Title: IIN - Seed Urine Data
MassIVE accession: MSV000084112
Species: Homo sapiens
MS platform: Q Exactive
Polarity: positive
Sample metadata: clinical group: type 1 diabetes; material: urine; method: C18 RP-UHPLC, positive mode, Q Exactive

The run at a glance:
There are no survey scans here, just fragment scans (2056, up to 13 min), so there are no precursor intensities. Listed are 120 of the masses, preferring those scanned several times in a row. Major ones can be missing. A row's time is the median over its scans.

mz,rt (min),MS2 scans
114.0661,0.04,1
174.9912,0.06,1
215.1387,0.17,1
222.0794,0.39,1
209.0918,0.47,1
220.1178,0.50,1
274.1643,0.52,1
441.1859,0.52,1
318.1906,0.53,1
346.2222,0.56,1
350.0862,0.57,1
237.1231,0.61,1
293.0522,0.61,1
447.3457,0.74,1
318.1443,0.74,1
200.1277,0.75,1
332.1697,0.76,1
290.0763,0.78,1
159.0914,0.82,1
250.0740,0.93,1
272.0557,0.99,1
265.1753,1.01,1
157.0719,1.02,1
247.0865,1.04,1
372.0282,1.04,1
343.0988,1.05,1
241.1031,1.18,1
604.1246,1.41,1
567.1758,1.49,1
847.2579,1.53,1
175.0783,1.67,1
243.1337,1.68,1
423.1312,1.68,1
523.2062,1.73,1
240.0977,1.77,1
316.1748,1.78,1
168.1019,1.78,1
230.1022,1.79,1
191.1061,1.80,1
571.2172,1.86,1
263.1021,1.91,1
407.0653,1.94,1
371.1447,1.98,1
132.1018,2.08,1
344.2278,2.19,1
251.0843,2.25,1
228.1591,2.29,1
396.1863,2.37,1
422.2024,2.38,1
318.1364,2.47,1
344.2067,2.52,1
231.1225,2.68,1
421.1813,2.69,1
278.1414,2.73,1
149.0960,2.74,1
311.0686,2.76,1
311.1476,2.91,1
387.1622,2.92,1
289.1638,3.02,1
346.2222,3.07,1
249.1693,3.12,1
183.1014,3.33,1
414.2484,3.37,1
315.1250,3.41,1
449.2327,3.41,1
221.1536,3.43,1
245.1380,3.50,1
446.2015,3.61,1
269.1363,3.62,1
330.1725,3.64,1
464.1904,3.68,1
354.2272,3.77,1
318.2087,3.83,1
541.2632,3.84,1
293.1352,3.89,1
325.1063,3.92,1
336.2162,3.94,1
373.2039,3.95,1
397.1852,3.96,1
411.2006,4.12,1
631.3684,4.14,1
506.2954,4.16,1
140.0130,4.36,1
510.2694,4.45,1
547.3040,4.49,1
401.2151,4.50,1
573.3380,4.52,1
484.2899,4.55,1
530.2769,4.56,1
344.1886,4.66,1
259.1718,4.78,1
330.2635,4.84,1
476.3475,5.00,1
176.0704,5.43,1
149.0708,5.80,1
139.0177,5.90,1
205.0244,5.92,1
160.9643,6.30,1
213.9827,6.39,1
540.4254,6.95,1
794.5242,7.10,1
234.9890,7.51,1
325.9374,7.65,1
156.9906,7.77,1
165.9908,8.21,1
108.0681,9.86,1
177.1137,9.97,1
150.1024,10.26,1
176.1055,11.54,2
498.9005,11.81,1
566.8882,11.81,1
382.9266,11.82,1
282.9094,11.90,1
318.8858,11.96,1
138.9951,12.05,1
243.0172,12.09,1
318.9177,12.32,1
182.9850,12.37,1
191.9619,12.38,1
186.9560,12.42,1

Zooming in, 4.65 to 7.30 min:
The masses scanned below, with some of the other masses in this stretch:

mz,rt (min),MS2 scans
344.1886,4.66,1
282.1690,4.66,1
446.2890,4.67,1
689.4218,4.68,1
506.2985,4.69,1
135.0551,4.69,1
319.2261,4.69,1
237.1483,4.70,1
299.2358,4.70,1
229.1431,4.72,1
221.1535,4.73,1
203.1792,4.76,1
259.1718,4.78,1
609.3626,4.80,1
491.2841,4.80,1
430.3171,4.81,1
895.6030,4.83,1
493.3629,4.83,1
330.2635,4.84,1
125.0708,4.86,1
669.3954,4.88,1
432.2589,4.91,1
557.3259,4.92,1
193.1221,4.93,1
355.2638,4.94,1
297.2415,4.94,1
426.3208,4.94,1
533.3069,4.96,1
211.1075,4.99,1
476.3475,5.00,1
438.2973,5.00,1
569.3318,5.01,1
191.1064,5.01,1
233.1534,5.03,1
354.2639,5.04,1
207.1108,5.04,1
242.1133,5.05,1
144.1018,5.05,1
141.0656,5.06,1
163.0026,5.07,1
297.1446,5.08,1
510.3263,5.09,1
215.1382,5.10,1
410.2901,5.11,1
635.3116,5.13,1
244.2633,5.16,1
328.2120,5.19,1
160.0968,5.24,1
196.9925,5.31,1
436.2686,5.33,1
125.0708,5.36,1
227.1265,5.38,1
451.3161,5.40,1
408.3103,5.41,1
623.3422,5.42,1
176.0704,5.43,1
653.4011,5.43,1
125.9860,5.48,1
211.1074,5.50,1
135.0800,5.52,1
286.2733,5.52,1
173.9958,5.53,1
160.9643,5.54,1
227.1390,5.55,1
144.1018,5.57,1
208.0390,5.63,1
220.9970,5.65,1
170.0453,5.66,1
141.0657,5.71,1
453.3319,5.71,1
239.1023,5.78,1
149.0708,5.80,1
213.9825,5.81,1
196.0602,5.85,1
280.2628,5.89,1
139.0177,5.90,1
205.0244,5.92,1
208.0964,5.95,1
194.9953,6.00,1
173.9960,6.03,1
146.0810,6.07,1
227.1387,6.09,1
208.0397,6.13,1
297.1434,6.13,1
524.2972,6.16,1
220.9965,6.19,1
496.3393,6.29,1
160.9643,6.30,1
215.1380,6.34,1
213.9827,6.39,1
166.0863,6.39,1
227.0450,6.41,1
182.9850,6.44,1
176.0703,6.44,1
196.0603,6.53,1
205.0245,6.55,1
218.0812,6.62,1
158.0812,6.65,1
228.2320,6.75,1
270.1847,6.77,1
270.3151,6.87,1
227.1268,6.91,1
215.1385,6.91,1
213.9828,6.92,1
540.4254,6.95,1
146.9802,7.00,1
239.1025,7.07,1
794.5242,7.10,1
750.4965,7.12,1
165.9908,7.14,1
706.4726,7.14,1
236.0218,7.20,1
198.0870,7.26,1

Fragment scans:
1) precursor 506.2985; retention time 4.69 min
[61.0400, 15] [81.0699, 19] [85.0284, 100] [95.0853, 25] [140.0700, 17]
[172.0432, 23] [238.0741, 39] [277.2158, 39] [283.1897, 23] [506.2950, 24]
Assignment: Fragments with one fitting formula: 95.0853 C7H11+, 85.0284 C4H5O2+, 81.0699 C6H9+.

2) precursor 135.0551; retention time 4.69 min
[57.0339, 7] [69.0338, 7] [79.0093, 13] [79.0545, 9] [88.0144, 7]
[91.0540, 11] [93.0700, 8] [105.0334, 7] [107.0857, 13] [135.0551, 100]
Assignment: Ion formula C7H7N2O+; adduct and structure open.

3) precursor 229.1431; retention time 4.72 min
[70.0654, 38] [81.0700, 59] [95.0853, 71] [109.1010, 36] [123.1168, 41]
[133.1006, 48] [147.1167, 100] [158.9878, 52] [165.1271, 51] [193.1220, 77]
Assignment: Losses from the precursor: 2 H2O to 193.1220, CH2O2 + H2O to 165.1271. Fragments with one fitting formula: 165.1271 C11H17O+, 123.1168 C9H15+, 109.1010 C8H13+, 95.0853 C7H11+, 81.0700 C6H9+, 70.0654 C4H8N+.

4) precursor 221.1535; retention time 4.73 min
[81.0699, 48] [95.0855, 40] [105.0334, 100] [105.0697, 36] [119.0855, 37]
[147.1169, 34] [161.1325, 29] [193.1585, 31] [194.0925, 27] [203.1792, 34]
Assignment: Tentative composition C14H21O2+. Estimated probability 0.77.
Annotated peaks:
81.0699 = C6H9+
95.0855 = C7H11+
105.0334 = C7H5O+
105.0697 = C8H9+
119.0855 = C9H11+
147.1169 = C11H15+ (loss of C3H6O2)
161.1325 = C12H17+ (loss of C2H4O2)
193.1585 = C13H21O+ (loss of CO)

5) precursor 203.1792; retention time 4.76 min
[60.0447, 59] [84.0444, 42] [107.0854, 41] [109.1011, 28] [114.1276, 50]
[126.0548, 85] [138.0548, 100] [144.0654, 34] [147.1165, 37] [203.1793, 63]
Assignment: Losses from the precursor: C4H8 to 147.1165. Fragments with one fitting formula: 147.1165 C11H15+, 109.1011 C8H13+, 107.0854 C8H11+.

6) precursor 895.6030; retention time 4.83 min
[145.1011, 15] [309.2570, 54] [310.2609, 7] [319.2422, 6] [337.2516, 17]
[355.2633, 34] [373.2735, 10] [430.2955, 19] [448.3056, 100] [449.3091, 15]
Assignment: Tentative composition C52H83N2O10+. Estimated probability 0.89.
Annotated peaks:
145.1011 = C11H13+
309.2570 = C23H33+
319.2422 = C24H31+
337.2516 = C24H33O+
355.2633 = C24H35O2+
373.2735 = C24H37O3+
430.2955 = C26H40NO4+
448.3056 = C26H42NO5+

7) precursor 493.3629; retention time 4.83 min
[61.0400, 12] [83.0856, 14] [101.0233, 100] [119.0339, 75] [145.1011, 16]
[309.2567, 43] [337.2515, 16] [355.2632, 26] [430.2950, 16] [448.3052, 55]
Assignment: C28H49N2O5+; most likely C28H45NO5 as [M+NH4]+. No structure assigned. This scan alone may not settle the call. Estimated probability 0.76.
Annotated peaks:
83.0856 = C6H11+
101.0233 = C4H5O3+
119.0339 = C4H7O4+
145.1011 = C11H13+
430.2950 = C26H40NO4+
448.3052 = C26H42NO5+ (loss of C2H7N)

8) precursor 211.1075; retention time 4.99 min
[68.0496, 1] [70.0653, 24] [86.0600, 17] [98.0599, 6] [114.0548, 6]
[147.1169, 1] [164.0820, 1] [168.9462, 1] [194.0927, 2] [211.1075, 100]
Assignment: Ion formula C10H15N2O3+; adduct and structure open. Estimated probability 1.00. Likely class: Carboxylic acids and derivatives.
Annotated peaks:
70.0653 = C4H8N+
86.0600 = C4H8NO+
98.0599 = C5H8NO+
114.0548 = C5H8NO2+ (loss of C5H7NO)
211.1075 = C10H15N2O3+ precursor

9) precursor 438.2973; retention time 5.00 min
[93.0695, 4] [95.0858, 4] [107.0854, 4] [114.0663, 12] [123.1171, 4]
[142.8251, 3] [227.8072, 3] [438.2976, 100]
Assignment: Ion formula C26H41NNaO3+; adduct and structure open. Another ion of the same compound would help confirm this.

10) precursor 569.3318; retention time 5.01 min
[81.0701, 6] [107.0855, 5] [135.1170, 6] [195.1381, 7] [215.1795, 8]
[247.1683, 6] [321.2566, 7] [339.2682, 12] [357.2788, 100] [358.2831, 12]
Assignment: Likely CC(CCC(=O)O)C1CCC2C3C(O)CC4CC(OC5OC(C(=O)O)C(O)C(O)C5O)CCC4(C)C3CCC12C or a close isomer (C30H48O10, [M+H]+). Estimated probability 0.86.
Annotated peaks:
81.0701 = C6H9+
107.0855 = C8H11+
135.1170 = C10H15+
195.1381 = C12H19O2+
215.1795 = C16H23+
247.1683 = C16H23O2+
339.2682 = C24H35O+
357.2788 = C24H37O2+

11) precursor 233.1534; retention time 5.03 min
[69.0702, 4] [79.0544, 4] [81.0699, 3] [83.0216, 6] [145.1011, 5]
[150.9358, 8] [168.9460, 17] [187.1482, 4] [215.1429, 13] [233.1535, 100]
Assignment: Ion formula C15H21O2+; adduct and structure open. Estimated probability 0.98.
Annotated peaks:
69.0702 = C5H9+
79.0544 = C6H7+
81.0699 = C6H9+
145.1011 = C11H13+ (loss of C4H8O2)
187.1482 = C14H19+ (loss of CH2O2)
215.1429 = C15H19O+ (loss of H2O)
233.1535 = C15H21O2+ precursor

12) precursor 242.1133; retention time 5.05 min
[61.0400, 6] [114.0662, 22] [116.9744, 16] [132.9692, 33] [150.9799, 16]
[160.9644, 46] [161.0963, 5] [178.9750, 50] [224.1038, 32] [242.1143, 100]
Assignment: Likely inorganic or metal-containing ion. This scan alone may not settle the call. Estimated probability 0.78.

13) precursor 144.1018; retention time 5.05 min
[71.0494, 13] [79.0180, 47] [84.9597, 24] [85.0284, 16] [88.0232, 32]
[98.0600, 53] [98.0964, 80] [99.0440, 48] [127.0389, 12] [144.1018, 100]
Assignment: Ion formula C7H14NO2+; adduct and structure open. Estimated probability 1.00.
Annotated peaks:
71.0494 = C4H7O+ (loss of C3H7NO)
79.0180 = C5H3O+
85.0284 = C4H5O2+ (loss of C3H9N)
98.0600 = C5H8NO+ (loss of C2H6O)
98.0964 = C6H12N+ (loss of CH2O2)
99.0440 = C5H7O2+ (loss of C2H7N)
144.1018 = C7H14NO2+ precursor

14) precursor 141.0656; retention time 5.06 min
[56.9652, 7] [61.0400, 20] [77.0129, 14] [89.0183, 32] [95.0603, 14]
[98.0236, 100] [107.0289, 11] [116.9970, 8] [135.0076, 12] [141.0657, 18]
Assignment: C6H9N2O2+; most likely C6H8N2O2 as [M+H]+. No structure assigned. Estimated probability 0.73.
Annotated peaks:
77.0129 = C4HN2+
95.0603 = C5H7N2+ (loss of CH2O2)
98.0236 = C4H4NO2+ (loss of C2H5N)
141.0657 = C6H9N2O2+ precursor

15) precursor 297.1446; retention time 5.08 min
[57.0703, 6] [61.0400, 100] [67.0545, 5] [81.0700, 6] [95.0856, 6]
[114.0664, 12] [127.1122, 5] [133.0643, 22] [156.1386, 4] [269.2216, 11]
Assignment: Fragments with one fitting formula: 114.0664 C4H8N3O+, 95.0856 C7H11+, 81.0700 C6H9+, 57.0703 C4H9+. Ranked ion formulas (unconfirmed): C14H21N2O5+ 0.17.

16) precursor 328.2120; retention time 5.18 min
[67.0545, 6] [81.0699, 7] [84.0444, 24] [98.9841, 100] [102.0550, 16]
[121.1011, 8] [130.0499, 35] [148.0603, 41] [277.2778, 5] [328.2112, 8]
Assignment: Ion formula C17H30NO5+; adduct and structure open. Estimated probability 0.99.
Annotated peaks:
67.0545 = C5H7+
81.0699 = C6H9+
84.0444 = C4H6NO+
102.0550 = C4H8NO2+
121.1011 = C9H13+
130.0499 = C5H8NO3+
148.0603 = C5H10NO4+
328.2112 = C17H30NO5+ precursor

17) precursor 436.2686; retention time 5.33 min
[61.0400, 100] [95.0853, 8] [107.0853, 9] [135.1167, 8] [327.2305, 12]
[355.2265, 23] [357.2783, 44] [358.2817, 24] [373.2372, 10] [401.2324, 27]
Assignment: Losses from the precursor: H2O + NH3 to 401.2324. Fragments with one fitting formula: 135.1167 C10H15+, 107.0853 C8H11+, 95.0853 C7H11+.

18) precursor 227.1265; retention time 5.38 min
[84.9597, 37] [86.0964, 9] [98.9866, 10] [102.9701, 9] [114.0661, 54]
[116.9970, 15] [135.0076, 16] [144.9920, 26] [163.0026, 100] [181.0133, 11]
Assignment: Tentative composition C12H19O4+. This spectrum alone may not be enough to confirm it. Some main peaks are unassigned, so the spectrum may be mixed.

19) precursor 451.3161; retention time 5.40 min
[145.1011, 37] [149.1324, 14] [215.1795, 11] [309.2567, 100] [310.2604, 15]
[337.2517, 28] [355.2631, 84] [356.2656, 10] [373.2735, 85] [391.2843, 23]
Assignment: Ranked ion formulas (unconfirmed): C25H43N2O5+ 0.78. Assuming C25H43N2O5+: fragments: 391.2843 C24H39O4+, 373.2735 C24H37O3+, 355.2631 C24H35O2+, 337.2517 C24H33O+, 309.2567 C23H33+, 215.1795 C16H23+, 149.1324 C11H17+, 145.1011 C11H13+.

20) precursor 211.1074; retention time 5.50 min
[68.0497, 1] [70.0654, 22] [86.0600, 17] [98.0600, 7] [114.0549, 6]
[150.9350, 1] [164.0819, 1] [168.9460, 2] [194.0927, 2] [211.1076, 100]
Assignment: Ion formula C10H15N2O3+; adduct and structure open. Estimated probability 1.00.
Annotated peaks:
70.0654 = C4H8N+
86.0600 = C4H8NO+
98.0600 = C5H8NO+
114.0549 = C5H8NO2+ (loss of C5H7NO)
211.1076 = C10H15N2O3+ precursor

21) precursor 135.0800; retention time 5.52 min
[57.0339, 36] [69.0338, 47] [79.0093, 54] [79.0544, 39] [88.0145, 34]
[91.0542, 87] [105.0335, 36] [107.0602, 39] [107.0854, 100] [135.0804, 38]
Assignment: C9H11O+; most likely C9H10O as [M+H]+. No structure assigned. Estimated probability 0.74.
Annotated peaks:
57.0339 = C3H5O+ (loss of C6H6)
69.0338 = C4H5O+ (loss of C5H6)
79.0544 = C6H7+ (loss of C3H4O)
91.0542 = C7H7+ (loss of C2H4O)
105.0335 = C7H5O+ (loss of C2H6)
107.0854 = C8H11+ (loss of CO)
135.0804 = C9H11O+ precursor

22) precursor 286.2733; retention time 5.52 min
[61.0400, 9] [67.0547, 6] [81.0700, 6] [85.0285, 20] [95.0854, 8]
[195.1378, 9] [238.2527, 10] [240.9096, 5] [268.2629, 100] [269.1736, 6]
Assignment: C17H36NO2+; most likely C17H35NO2 as [M+H]+. No structure assigned. Estimated probability 0.86.
Annotated peaks:
67.0547 = C5H7+
81.0700 = C6H9+
85.0285 = C4H5O2+
95.0854 = C7H11+
238.2527 = C16H32N+ (loss of CH4O2)
268.2629 = C17H34NO+ (loss of H2O)

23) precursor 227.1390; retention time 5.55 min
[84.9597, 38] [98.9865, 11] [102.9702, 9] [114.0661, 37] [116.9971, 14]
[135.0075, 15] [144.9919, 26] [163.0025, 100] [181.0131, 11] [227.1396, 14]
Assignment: Tentative composition C11H19N2O3+. This spectrum alone may not be enough to confirm it. Some main peaks are unassigned, so the spectrum may be mixed.

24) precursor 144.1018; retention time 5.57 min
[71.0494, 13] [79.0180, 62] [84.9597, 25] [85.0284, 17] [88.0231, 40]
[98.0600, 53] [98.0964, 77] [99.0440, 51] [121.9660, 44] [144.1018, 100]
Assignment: Ion formula C7H14NO2+; adduct and structure open. Estimated probability 0.95.
Annotated peaks:
71.0494 = C4H7O+ (loss of C3H7NO)
79.0180 = C5H3O+
85.0284 = C4H5O2+ (loss of C3H9N)
98.0600 = C5H8NO+ (loss of C2H6O)
98.0964 = C6H12N+ (loss of CH2O2)
99.0440 = C5H7O2+ (loss of C2H7N)
144.1018 = C7H14NO2+ precursor

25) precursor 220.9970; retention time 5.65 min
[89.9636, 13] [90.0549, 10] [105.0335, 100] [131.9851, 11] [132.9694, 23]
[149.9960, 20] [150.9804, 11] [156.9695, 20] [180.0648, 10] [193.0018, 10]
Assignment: Unassigned.

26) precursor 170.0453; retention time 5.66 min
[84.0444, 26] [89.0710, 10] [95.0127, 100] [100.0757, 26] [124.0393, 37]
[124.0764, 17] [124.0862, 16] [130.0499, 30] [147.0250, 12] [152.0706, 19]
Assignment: Likely N-(2-furoyl)glycine, O=C(O)CNC(=O)c1ccco1 or a close isomer (C7H7NO4, [M+H]+). Estimated probability 0.75.
Candidates for C7H7NO4 [M+H]+, with the chance of each:
N-(2-furoyl)glycine, O=C(O)CNC(=O)c1ccco1, p=50%
none of these, p=50%
Annotated peaks:
84.0444 = C4H6NO+ (loss of C3H2O3)
95.0127 = C5H3O2+ (loss of C2H5NO2)
124.0393 = C6H6NO2+ (loss of CH2O2)

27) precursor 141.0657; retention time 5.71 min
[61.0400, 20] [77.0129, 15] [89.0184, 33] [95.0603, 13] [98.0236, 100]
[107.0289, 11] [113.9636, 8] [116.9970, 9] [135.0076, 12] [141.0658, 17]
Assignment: C6H9N2O2+; most likely C6H8N2O2 as [M+H]+. No structure assigned. Estimated probability 0.73.
Annotated peaks:
77.0129 = C4HN2+
95.0603 = C5H7N2+ (loss of CH2O2)
98.0236 = C4H4NO2+ (loss of C2H5N)
141.0658 = C6H9N2O2+ precursor

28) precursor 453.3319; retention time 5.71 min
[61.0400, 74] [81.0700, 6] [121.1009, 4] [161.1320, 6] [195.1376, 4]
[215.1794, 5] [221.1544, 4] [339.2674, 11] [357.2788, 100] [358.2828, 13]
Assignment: Tentative composition C25H45N2O5+. Estimated probability 0.61.
Candidates for C25H41NO5 [M+NH4]+, with the chance of each:
CC(CCC(=O)O)C1CCC2C3C(O)CC4CC(OC(N)=O)CCC4(C)C3CCC12C (in silico), p=16%
none of these, p=84%
Annotated peaks:
81.0700 = C6H9+
121.1009 = C9H13+
161.1320 = C12H17+
195.1376 = C12H19O2+
215.1794 = C16H23+
221.1544 = C14H21O2+
339.2674 = C24H35O+
357.2788 = C24H37O2+

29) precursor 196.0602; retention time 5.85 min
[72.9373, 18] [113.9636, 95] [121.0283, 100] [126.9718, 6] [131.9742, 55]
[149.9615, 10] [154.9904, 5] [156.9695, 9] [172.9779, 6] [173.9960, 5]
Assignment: Ion formula C9H10NO4+; adduct and structure open. Some main peaks are unassigned, so the spectrum may be mixed.

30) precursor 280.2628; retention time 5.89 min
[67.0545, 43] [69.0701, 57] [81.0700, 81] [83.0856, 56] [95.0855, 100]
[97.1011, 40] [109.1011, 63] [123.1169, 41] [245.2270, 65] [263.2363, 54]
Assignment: Ion formula C18H34NO+; adduct and structure open. Estimated probability 1.00.
Annotated peaks:
67.0545 = C5H7+
69.0701 = C5H9+
81.0700 = C6H9+
83.0856 = C6H11+
95.0855 = C7H11+
97.1011 = C7H13+
109.1011 = C8H13+
123.1169 = C9H15+
245.2270 = C18H29+ (loss of H2O + NH3)
263.2363 = C18H31O+ (loss of NH3)

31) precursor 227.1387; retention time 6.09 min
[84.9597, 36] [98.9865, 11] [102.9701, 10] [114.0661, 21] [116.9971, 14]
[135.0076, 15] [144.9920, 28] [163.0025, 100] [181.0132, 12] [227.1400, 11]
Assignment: Tentative composition C11H19N2O3+. This spectrum alone may not be enough to confirm it. Some main peaks are unassigned, so the spectrum may be mixed.

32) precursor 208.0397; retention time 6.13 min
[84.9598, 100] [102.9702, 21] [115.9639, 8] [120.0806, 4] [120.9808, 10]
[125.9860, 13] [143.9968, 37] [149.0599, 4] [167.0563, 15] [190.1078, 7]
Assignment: Likely calcium adduct ion: CaC7H10N3O2+. Estimated probability 0.80.

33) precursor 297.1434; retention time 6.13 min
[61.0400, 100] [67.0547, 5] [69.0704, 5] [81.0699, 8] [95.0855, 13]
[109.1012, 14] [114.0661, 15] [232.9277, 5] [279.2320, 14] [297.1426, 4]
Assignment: Fragments with one fitting formula: 114.0661 C4H8N3O+, 109.1012 C8H13+, 95.0855 C7H11+, 81.0699 C6H9+, 67.0547 C5H7+. Ranked ion formulas (unconfirmed): C14H21N2O5+ 0.24.

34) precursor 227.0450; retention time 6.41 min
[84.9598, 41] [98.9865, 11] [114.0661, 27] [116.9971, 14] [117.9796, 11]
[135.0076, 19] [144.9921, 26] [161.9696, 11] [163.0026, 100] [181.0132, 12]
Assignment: Unknown.

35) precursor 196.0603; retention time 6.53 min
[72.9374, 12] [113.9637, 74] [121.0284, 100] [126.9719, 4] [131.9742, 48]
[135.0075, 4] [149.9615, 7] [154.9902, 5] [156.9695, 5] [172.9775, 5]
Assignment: Ion formula C9H10NO4+; adduct and structure open. Some main peaks are unassigned, so the spectrum may be mixed.

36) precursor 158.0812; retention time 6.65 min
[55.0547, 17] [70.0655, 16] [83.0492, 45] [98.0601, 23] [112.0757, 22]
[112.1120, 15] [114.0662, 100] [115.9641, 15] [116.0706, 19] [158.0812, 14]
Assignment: C7H12NO3+; most likely C7H11NO3 as [M+H]+. No structure assigned. Estimated probability 0.88.
Annotated peaks:
55.0547 = C4H7+
70.0655 = C4H8N+ (loss of C3H4O3)
83.0492 = C5H7O+ (loss of C2H5NO2)
98.0601 = C5H8NO+ (loss of C2H4O2)
112.0757 = C6H10NO+ (loss of CH2O2)
116.0706 = C5H10NO2+ (loss of C2H2O)
158.0812 = C7H12NO3+ precursor

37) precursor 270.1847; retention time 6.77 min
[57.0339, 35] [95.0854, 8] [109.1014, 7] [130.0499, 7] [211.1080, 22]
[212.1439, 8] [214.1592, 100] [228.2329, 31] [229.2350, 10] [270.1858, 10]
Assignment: C18H24NO+; most likely C18H23NO as [M+H]+. No structure assigned. Estimated probability 0.79.
Annotated peaks:
57.0339 = C3H5O+
95.0854 = C7H11+
109.1014 = C8H13+
212.1439 = C15H18N+ (loss of C3H6O)
214.1592 = C15H20N+ (loss of C3H4O)
270.1858 = C18H24NO+ precursor

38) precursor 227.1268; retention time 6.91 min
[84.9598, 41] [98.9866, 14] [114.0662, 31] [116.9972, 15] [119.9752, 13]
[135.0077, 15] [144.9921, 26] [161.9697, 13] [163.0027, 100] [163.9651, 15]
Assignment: Tentative composition C12H19O4+. This spectrum alone may not be enough to confirm it. Some main peaks are unassigned, so the spectrum may be mixed.

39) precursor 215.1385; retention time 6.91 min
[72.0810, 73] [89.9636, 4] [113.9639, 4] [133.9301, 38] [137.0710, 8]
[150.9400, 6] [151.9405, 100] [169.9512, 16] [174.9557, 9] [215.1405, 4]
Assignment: Ion formula C10H19N2O3+; adduct and structure open. Another ion of the same compound would help confirm this. Some main peaks are unassigned, so the spectrum may be mixed.

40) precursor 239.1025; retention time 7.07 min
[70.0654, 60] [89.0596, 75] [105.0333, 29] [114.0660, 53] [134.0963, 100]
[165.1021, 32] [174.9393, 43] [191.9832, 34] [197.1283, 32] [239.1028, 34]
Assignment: Tentative composition C11H15N2O4+. Estimated probability 0.83.
Annotated peaks:
70.0654 = C4H8N+
89.0596 = C4H9O2+
105.0333 = C7H5O+
134.0963 = C9H12N+
165.1021 = C9H13N2O+ (loss of C2H2O3)
239.1028 = C11H15N2O4+ precursor

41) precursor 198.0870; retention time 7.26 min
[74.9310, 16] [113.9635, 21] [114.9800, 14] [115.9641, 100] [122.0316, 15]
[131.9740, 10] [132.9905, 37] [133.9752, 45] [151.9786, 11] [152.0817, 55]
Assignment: Tentative composition C8H12N3O3+. This scan alone may not settle the call. Some main peaks are unassigned, so the spectrum may be mixed.

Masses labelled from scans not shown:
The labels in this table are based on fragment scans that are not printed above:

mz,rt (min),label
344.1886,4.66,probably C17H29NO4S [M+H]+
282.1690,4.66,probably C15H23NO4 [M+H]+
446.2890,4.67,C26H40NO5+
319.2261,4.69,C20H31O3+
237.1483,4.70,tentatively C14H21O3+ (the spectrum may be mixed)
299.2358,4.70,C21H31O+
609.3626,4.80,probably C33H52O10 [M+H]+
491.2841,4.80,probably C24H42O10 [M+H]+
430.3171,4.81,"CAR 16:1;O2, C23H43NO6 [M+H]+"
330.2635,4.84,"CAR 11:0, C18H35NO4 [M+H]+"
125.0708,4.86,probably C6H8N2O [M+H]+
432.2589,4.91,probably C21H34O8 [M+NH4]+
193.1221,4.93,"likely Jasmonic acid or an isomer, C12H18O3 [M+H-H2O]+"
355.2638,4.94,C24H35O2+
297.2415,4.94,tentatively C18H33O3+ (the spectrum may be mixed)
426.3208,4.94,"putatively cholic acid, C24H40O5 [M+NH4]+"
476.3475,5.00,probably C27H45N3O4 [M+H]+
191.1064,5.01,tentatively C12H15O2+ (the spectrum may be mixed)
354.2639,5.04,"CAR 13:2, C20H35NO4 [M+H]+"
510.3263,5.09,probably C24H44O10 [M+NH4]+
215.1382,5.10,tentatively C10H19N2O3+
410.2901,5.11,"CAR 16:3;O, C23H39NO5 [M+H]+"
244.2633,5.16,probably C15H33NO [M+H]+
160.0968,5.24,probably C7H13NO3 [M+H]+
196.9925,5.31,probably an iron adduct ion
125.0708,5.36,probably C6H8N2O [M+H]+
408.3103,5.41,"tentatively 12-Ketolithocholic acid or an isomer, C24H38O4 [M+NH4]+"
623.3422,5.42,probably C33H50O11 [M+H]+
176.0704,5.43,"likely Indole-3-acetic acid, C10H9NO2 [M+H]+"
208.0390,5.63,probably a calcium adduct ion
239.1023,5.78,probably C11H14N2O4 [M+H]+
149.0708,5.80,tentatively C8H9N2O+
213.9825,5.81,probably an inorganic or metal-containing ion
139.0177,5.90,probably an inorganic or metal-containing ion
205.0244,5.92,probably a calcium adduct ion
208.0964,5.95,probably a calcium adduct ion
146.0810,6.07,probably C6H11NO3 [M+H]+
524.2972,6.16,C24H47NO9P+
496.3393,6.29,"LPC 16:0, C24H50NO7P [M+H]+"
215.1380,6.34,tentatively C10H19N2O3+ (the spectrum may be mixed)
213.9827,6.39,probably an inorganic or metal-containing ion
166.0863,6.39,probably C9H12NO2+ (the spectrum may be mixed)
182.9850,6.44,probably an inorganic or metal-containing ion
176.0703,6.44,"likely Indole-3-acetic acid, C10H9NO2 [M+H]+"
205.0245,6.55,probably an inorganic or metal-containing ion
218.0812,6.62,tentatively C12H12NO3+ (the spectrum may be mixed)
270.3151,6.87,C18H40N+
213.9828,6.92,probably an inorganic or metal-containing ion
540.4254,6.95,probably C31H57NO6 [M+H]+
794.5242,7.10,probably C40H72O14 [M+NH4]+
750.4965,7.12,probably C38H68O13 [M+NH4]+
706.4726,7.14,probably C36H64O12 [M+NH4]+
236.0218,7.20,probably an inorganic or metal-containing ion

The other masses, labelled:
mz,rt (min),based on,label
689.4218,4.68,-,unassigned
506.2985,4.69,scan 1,unassigned
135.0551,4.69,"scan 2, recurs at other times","probably C7H7N2O+ (perhaps background, or a peak's tail)"
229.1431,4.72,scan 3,unassigned
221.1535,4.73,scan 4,tentatively C14H21O2+
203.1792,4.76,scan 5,unassigned
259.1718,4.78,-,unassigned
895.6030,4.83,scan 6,tentatively C52H83N2O10+
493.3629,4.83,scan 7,probably C28H45NO5 [M+NH4]+
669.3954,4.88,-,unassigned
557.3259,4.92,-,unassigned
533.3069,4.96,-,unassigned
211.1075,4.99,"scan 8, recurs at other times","C10H15N2O3+ (perhaps background, or a peak's tail)"
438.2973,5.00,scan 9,probably C26H41NNaO3+
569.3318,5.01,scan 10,"likely CC(CCC(=O)O)C1CCC2C3C(O)CC4CC(OC5OC(C(=O)O)C(O)C(O)C5O)CCC4(C)C3CCC12C or an isomer, C30H48O10 [M+H]+"
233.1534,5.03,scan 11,C15H21O2+
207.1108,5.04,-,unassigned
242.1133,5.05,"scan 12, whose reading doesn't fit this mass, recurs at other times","unassigned (perhaps background, or a peak's tail)"
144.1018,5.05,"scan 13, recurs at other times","C7H14NO2+ (perhaps background, or a peak's tail)"
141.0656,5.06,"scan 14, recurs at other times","probably C6H8N2O2 [M+H]+ (perhaps background, or a peak's tail)"
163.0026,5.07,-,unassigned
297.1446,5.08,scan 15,unassigned
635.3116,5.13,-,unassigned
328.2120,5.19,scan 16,C17H30NO5+
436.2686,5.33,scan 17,unassigned
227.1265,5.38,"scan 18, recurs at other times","tentatively C12H19O4+ (the spectrum may be mixed) (perhaps background, or a peak's tail)"
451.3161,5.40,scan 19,unassigned
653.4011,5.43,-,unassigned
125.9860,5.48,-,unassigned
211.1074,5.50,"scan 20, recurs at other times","C10H15N2O3+ (perhaps background, or a peak's tail)"
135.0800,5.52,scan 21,probably C9H10O [M+H]+
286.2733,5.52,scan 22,probably C17H35NO2 [M+H]+
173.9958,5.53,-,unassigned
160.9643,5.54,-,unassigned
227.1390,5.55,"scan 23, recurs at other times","tentatively C11H19N2O3+ (the spectrum may be mixed) (perhaps background, or a peak's tail)"
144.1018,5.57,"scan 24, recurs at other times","C7H14NO2+ (perhaps background, or a peak's tail)"
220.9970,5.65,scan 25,unassigned
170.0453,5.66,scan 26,"likely N-(2-furoyl)glycine or an isomer, C7H7NO4 [M+H]+"
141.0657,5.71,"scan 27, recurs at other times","probably C6H8N2O2 [M+H]+ (perhaps background, or a peak's tail)"
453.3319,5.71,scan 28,tentatively C25H45N2O5+
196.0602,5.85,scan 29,probably C9H10NO4+ (the spectrum may be mixed)
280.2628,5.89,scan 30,C18H34NO+
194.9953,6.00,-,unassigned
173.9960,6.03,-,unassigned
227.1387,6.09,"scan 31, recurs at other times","tentatively C11H19N2O3+ (the spectrum may be mixed) (perhaps background, or a peak's tail)"
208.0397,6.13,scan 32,probably a calcium adduct ion
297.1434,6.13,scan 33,unassigned
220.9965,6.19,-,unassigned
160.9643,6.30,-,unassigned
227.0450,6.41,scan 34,unassigned
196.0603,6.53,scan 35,probably C9H10NO4+ (the spectrum may be mixed)
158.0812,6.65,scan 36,probably C7H11NO3 [M+H]+
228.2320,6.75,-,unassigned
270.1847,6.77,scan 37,probably C18H23NO [M+H]+
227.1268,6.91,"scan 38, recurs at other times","tentatively C12H19O4+ (the spectrum may be mixed) (perhaps background, or a peak's tail)"
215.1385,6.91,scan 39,probably C10H19N2O3+ (the spectrum may be mixed)
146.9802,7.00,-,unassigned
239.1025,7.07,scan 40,tentatively C11H15N2O4+
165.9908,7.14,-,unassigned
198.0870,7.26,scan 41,tentatively C8H12N3O3+ (the spectrum may be mixed)